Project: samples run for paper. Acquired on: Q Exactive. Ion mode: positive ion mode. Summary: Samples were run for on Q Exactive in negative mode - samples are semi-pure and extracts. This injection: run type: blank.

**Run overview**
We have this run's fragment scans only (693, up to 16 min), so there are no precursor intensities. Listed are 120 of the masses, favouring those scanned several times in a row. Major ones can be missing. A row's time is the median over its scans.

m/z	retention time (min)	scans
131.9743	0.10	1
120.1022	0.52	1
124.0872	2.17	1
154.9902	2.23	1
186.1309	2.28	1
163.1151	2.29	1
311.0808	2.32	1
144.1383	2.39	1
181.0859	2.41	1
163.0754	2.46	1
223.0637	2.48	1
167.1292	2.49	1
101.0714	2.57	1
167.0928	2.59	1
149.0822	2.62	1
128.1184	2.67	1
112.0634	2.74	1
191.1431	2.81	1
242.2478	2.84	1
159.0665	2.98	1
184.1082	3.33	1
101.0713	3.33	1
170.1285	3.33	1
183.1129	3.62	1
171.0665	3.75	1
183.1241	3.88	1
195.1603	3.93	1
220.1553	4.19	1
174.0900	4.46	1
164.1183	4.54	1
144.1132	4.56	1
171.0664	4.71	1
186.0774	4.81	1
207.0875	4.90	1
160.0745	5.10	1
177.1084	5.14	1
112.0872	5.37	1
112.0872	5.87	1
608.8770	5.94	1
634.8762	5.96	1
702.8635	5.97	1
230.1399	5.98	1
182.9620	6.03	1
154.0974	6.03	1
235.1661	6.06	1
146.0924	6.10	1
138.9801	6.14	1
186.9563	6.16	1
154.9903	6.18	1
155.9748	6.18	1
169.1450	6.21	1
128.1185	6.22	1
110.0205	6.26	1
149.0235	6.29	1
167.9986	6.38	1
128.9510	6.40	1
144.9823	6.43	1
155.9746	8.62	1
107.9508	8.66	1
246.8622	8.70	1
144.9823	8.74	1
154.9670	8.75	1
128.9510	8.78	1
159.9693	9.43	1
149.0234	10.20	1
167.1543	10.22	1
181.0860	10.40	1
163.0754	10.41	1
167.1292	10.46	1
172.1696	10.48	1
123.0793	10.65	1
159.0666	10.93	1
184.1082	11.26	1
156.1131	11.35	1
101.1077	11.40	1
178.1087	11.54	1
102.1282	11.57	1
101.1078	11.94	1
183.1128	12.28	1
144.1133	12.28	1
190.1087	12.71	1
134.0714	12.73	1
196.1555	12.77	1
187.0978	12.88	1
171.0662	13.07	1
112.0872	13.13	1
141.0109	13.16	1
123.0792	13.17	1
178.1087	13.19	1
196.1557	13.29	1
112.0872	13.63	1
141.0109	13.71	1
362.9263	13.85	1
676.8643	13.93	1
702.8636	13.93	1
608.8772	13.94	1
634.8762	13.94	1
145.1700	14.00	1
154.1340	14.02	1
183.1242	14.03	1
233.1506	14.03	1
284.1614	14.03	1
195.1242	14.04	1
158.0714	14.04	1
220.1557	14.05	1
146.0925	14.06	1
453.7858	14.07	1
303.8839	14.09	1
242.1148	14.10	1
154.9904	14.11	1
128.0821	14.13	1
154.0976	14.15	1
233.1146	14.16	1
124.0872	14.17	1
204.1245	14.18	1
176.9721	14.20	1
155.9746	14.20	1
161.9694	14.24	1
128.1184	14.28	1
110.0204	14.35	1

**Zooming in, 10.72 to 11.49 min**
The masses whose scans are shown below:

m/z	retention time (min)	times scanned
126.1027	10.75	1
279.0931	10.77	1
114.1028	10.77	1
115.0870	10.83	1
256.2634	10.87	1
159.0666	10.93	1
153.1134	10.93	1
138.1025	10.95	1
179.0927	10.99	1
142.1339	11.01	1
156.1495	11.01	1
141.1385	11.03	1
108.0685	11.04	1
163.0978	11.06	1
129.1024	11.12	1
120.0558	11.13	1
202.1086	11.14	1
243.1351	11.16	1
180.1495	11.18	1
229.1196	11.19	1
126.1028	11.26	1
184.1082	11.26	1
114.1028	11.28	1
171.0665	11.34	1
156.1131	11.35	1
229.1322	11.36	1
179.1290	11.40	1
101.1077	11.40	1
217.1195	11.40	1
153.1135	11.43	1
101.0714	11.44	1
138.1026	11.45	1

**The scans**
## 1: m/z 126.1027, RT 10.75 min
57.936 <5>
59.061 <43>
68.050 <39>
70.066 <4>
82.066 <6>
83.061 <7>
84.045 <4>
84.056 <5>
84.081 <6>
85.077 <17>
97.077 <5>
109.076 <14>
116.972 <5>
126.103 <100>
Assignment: Assigned product ions: 85.077 C4H9N2+, 68.050 C4H6N+, 59.061 C2H7N2+. The ion is C6H12N3+.

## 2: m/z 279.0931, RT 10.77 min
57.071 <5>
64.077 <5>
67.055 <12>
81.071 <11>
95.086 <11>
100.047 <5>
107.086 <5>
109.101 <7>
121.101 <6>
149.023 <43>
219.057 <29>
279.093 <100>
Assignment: Best ion formula, uncertain: C18H16OP+. A better scan would help confirm this.

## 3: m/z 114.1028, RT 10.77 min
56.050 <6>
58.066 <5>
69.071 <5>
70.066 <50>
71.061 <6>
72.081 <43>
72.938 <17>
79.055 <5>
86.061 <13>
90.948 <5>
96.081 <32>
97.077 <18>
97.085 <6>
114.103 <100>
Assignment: Assigned product ions: 72.081 C4H10N+, 70.066 C4H8N+. The ion is C5H12N3+.

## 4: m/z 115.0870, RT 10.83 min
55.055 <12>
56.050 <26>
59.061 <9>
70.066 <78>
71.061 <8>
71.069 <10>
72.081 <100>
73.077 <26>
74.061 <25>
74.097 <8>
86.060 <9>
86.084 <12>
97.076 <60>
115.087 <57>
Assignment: Assigned ions: 97.076 C5H9N2+, 73.077 C3H9N2+, 72.081 C4H10N+, 70.066 C4H8N+. Likely formula C5H10N2O ([M+H]+, ion C5H11N2O+).

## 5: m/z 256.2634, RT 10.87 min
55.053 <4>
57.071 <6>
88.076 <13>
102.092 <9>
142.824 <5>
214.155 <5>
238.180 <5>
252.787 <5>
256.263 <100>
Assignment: Assigned ions: 102.092 C5H12NO+, 88.076 C4H10NO+. Likely formula C16H33NO ([M+H]+, ion C16H34NO+).
Structure candidates for C16H33NO [M+H]+, most likely first:
Palmitamide, CCCCCCCCCCCCCCCC(N)=O (34%)
4-Dodecylmorpholine, CCCCCCCCCCCCN1CCOCC1 (5%)
not listed (61%)

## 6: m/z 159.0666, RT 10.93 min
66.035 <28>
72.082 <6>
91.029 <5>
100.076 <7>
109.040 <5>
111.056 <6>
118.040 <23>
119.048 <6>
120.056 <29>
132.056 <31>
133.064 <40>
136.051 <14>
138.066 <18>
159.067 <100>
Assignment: Fragments: 132.056 C7H6N3+, 120.056 C6H6N3+, 118.040 C6H4N3+, 91.029 C5H3N2+, 66.035 C4H4N+. The ion is C8H7N4+.

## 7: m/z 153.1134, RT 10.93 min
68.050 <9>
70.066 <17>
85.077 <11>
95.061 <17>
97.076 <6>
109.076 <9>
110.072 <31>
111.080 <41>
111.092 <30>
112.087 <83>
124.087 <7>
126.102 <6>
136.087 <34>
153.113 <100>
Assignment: Fragments: 136.087 C7H10N3+, 112.087 C5H10N3+. The ion is C7H13N4+.

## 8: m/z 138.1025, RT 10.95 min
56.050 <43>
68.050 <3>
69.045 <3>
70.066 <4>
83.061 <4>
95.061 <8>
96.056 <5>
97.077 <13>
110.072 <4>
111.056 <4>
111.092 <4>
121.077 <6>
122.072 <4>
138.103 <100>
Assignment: Fragment formulas: 121.077 C7H9N2+, 97.077 C5H9N2+, 95.061 C5H7N2+, 56.050 C3H6N+. The ion is C7H12N3+.

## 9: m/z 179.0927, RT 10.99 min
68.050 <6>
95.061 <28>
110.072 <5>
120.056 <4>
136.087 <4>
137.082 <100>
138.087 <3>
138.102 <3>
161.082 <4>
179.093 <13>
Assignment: Fragment formulas: 137.082 C6H9N4+, 95.061 C5H7N2+, 68.050 C4H6N+. Likely formula C8H10N4O ([M+H]+, ion C8H11N4O+).

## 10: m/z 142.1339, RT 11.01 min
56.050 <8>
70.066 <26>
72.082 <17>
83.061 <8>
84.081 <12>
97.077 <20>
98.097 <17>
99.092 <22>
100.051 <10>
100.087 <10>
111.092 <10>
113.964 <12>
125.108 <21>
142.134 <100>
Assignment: Fragments: 99.092 C5H11N2+, 70.066 C4H8N+. Likely formula C7H15N3 ([M+H]+, ion C7H16N3+).

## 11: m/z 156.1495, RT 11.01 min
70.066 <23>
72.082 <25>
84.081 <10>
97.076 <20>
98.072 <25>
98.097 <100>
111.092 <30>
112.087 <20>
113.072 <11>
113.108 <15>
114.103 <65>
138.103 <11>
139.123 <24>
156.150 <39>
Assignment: Assigned product ions: 114.103 C5H12N3+, 98.097 C6H12N+. Likely formula C8H17N3 ([M+H]+, ion C8H18N3+).

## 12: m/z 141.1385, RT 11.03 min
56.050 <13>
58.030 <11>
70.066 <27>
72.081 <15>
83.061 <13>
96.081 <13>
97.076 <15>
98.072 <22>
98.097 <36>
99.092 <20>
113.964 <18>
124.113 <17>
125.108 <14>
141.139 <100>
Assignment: Assigned product ions: 99.092 C5H11N2+, 98.097 C6H12N+, 70.066 C4H8N+. Likely formula C8H16N2 ([M+H]+, ion C8H17N2+).

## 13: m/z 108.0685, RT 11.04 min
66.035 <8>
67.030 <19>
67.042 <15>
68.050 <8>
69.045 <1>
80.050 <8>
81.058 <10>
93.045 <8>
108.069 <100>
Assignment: Mass differences fit HCN to 81.058. Low-mass fragments fit 67.030 C3H3N2+.

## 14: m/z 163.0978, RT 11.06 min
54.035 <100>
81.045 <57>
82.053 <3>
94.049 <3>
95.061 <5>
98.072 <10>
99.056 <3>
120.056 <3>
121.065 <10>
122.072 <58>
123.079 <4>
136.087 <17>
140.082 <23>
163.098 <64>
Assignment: Fragments: 122.072 C6H8N3+, 54.035 C3H4N+. The ion is C8H11N4+.

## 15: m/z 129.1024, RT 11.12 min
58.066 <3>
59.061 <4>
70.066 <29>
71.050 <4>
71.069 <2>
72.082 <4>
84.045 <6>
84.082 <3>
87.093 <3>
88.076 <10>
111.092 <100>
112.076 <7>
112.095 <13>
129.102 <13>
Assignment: Fragment formulas: 111.092 C6H11N2+, 70.066 C4H8N+. Likely formula C6H12N2O ([M+H]+, ion C6H13N2O+).

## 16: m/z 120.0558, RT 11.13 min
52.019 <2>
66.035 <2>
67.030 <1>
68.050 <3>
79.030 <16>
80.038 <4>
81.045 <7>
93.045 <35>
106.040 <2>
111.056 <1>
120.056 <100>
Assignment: Assigned product ions: 93.045 C5H5N2+, 79.030 C4H3N2+. The ion is C6H6N3+.

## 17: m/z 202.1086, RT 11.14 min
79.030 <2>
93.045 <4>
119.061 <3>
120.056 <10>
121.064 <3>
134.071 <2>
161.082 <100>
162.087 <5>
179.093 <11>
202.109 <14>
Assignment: Assigned product ions: 161.082 C8H9N4+, 120.056 C6H6N3+. The ion is C10H12N5+.

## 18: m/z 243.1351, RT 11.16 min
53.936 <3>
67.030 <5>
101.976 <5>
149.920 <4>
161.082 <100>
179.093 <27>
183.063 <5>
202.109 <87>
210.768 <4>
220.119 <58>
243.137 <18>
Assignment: The ion is C12H15N6+. This ion alone may not settle the call.

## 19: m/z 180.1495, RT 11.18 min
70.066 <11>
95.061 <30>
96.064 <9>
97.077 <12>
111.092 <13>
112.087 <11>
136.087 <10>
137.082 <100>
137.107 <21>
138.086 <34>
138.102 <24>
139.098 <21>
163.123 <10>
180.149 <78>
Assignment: Peaks explained: 138.102 C7H12N3+, 95.061 C5H7N2+. Best ion formula, uncertain: C10H18N3+.

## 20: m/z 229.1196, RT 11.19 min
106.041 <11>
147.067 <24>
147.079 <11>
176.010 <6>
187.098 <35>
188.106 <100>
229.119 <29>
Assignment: Candidate ion formulas, none certain: C10H17N2O4+, score 0.49.

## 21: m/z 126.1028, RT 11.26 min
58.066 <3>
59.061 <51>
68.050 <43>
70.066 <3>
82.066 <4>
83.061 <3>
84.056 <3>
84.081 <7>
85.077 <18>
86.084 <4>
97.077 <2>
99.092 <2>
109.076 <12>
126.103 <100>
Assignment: Fragments: 68.050 C4H6N+, 59.061 C2H7N2+. The ion is C6H12N3+.

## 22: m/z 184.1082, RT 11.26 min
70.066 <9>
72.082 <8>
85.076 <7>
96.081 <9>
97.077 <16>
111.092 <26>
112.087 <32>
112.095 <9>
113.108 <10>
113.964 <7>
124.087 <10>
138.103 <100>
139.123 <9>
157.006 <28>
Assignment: Fragment formulas: 138.103 C7H12N3+, 112.087 C5H10N3+. Likely formula C8H13N3O2 ([M+H]+, ion C8H14N3O2+).
Structure candidates for C8H13N3O2 [M+H]+, most likely first:
2-[2-(1H-imidazol-5-yl)ethylamino]propanoic acid, CC(NCCc1cnc[nH]1)C(=O)O (15%)
2-(dimethylamino)-3-(1H-imidazol-5-yl)propanoic acid, CN(C)C(Cc1cnc[nH]1)C(=O)O (3%)
2-(ethylamino)-3-(1H-imidazol-5-yl)propanoic acid, CCNC(Cc1cnc[nH]1)C(=O)O (3%)
not listed (79%)

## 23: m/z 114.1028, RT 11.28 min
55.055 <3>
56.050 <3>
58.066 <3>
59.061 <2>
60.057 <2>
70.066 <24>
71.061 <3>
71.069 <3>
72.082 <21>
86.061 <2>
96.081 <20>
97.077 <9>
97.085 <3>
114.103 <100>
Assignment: Fragment formulas: 72.082 C4H10N+, 70.066 C4H8N+. The ion is C5H12N3+.

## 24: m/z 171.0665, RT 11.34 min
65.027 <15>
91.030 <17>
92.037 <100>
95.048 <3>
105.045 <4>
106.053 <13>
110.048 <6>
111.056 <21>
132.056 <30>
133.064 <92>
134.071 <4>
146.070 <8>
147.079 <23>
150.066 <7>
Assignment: Candidate ion formulas, none certain: C9H7N4+, score 0.47.

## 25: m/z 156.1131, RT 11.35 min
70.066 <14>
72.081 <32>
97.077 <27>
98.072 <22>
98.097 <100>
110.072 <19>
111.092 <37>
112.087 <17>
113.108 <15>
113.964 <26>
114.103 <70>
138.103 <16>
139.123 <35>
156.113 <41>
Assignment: Assigned product ions: 114.103 C5H12N3+, 111.092 C6H11N2+, 98.097 C6H12N+, 98.072 C4H8N3+, 97.077 C5H9N2+, 72.081 C4H10N+. Likely formula C7H13N3O ([M+H]+, ion C7H14N3O+).

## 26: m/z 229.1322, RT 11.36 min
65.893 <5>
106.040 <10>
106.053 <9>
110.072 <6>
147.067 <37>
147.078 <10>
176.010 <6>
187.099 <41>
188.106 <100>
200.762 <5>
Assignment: Candidate ion formulas, none certain: C14H17N2O+, score 0.48.

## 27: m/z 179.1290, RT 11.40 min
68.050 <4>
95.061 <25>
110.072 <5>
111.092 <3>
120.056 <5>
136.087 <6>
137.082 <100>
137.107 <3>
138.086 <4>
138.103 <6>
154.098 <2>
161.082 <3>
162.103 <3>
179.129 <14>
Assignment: Assigned product ions: 138.103 C7H12N3+, 137.082 C6H9N4+, 136.087 C7H10N3+, 95.061 C5H7N2+. The ion is C9H15N4+.

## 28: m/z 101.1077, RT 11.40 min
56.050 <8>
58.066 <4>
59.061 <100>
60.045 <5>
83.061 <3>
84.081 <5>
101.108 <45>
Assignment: Fragments: 59.061 C2H7N2+, 56.050 C3H6N+. Likely formula C5H12N2 ([M+H]+, ion C5H13N2+).

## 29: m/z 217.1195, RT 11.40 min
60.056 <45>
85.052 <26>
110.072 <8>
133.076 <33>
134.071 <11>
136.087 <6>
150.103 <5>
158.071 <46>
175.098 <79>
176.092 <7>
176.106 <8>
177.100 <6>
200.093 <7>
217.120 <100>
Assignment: Assigned product ions: 175.098 C9H11N4+, 158.071 C9H8N3+, 133.076 C8H9N2+. Likely formula C10H12N6 ([M+H]+, ion C10H13N6+).

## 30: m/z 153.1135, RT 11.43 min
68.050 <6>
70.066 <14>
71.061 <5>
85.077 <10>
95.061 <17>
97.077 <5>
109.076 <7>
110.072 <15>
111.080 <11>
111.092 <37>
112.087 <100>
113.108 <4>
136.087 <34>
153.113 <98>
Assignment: Assigned ions: 136.087 C7H10N3+, 112.087 C5H10N3+, 111.092 C6H11N2+. The ion is C7H13N4+.

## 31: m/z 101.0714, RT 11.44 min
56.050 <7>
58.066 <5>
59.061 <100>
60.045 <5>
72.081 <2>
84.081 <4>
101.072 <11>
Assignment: Peaks explained: 59.061 C2H7N2+, 56.050 C3H6N+. Likely formula C4H8N2O ([M+H]+, ion C4H9N2O+).
Structure candidates for C4H8N2O [M+H]+, most likely first:
N-(1-aminoethylidene)acetamide, CC(=O)N=C(C)N (10%)
N-(methyliminomethyl)acetamide, CN=CNC(C)=O (5%)
not listed (85%)

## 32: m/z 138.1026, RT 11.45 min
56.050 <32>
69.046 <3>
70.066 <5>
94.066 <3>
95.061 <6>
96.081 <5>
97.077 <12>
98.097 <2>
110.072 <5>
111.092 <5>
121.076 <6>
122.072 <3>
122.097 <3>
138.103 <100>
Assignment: Fragment formulas: 97.077 C5H9N2+, 56.050 C3H6N+. The ion is C7H12N3+.

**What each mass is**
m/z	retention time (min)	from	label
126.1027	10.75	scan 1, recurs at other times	C6H12N3+ (perhaps background, or a peak's tail)
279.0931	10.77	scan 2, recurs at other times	tentatively C18H16OP+ (perhaps background, or a peak's tail)
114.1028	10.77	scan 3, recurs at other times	C5H12N3+ (perhaps background, or a peak's tail)
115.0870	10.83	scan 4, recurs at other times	probably C5H10N2O [M+H]+ (perhaps background, or a peak's tail)
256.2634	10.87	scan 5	probably C16H33NO [M+H]+
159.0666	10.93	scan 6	C8H7N4+
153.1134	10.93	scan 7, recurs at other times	C7H13N4+ (perhaps background, or a peak's tail)
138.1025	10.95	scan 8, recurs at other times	C7H12N3+ (perhaps background, or a peak's tail)
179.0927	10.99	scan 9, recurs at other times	probably C8H10N4O [M+H]+ (perhaps background, or a peak's tail)
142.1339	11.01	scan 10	probably C7H15N3 [M+H]+
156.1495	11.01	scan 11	probably C8H17N3 [M+H]+
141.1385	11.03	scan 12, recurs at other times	probably C8H16N2 [M+H]+ (perhaps background, or a peak's tail)
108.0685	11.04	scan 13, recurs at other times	unassigned (perhaps background, or a peak's tail)
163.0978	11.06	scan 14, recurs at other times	C8H11N4+ (perhaps background, or a peak's tail)
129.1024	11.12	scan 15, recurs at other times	probably C6H12N2O [M+H]+ (perhaps background, or a peak's tail)
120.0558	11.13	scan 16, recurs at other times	C6H6N3+ (perhaps background, or a peak's tail)
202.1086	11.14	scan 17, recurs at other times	C10H12N5+ (perhaps background, or a peak's tail)
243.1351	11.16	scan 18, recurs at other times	probably C12H15N6+ (perhaps background, or a peak's tail)
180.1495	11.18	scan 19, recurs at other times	tentatively C10H18N3+ (perhaps background, or a peak's tail)
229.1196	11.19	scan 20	unassigned
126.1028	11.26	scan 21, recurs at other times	C6H12N3+ (perhaps background, or a peak's tail)
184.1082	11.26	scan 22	probably C8H13N3O2 [M+H]+
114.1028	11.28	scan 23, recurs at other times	C5H12N3+ (perhaps background, or a peak's tail)
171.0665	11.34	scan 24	unassigned
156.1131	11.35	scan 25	probably C7H13N3O [M+H]+
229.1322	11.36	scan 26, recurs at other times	unassigned (perhaps background, or a peak's tail)
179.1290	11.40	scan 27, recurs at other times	C9H15N4+ (perhaps background, or a peak's tail)
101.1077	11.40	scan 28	probably C5H12N2 [M+H]+
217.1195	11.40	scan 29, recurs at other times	probably C10H12N6 [M+H]+ (perhaps background, or a peak's tail)
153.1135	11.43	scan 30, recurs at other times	C7H13N4+ (perhaps background, or a peak's tail)
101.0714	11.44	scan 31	probably C4H8N2O [M+H]+
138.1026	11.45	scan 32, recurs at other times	C7H12N3+ (perhaps background, or a peak's tail)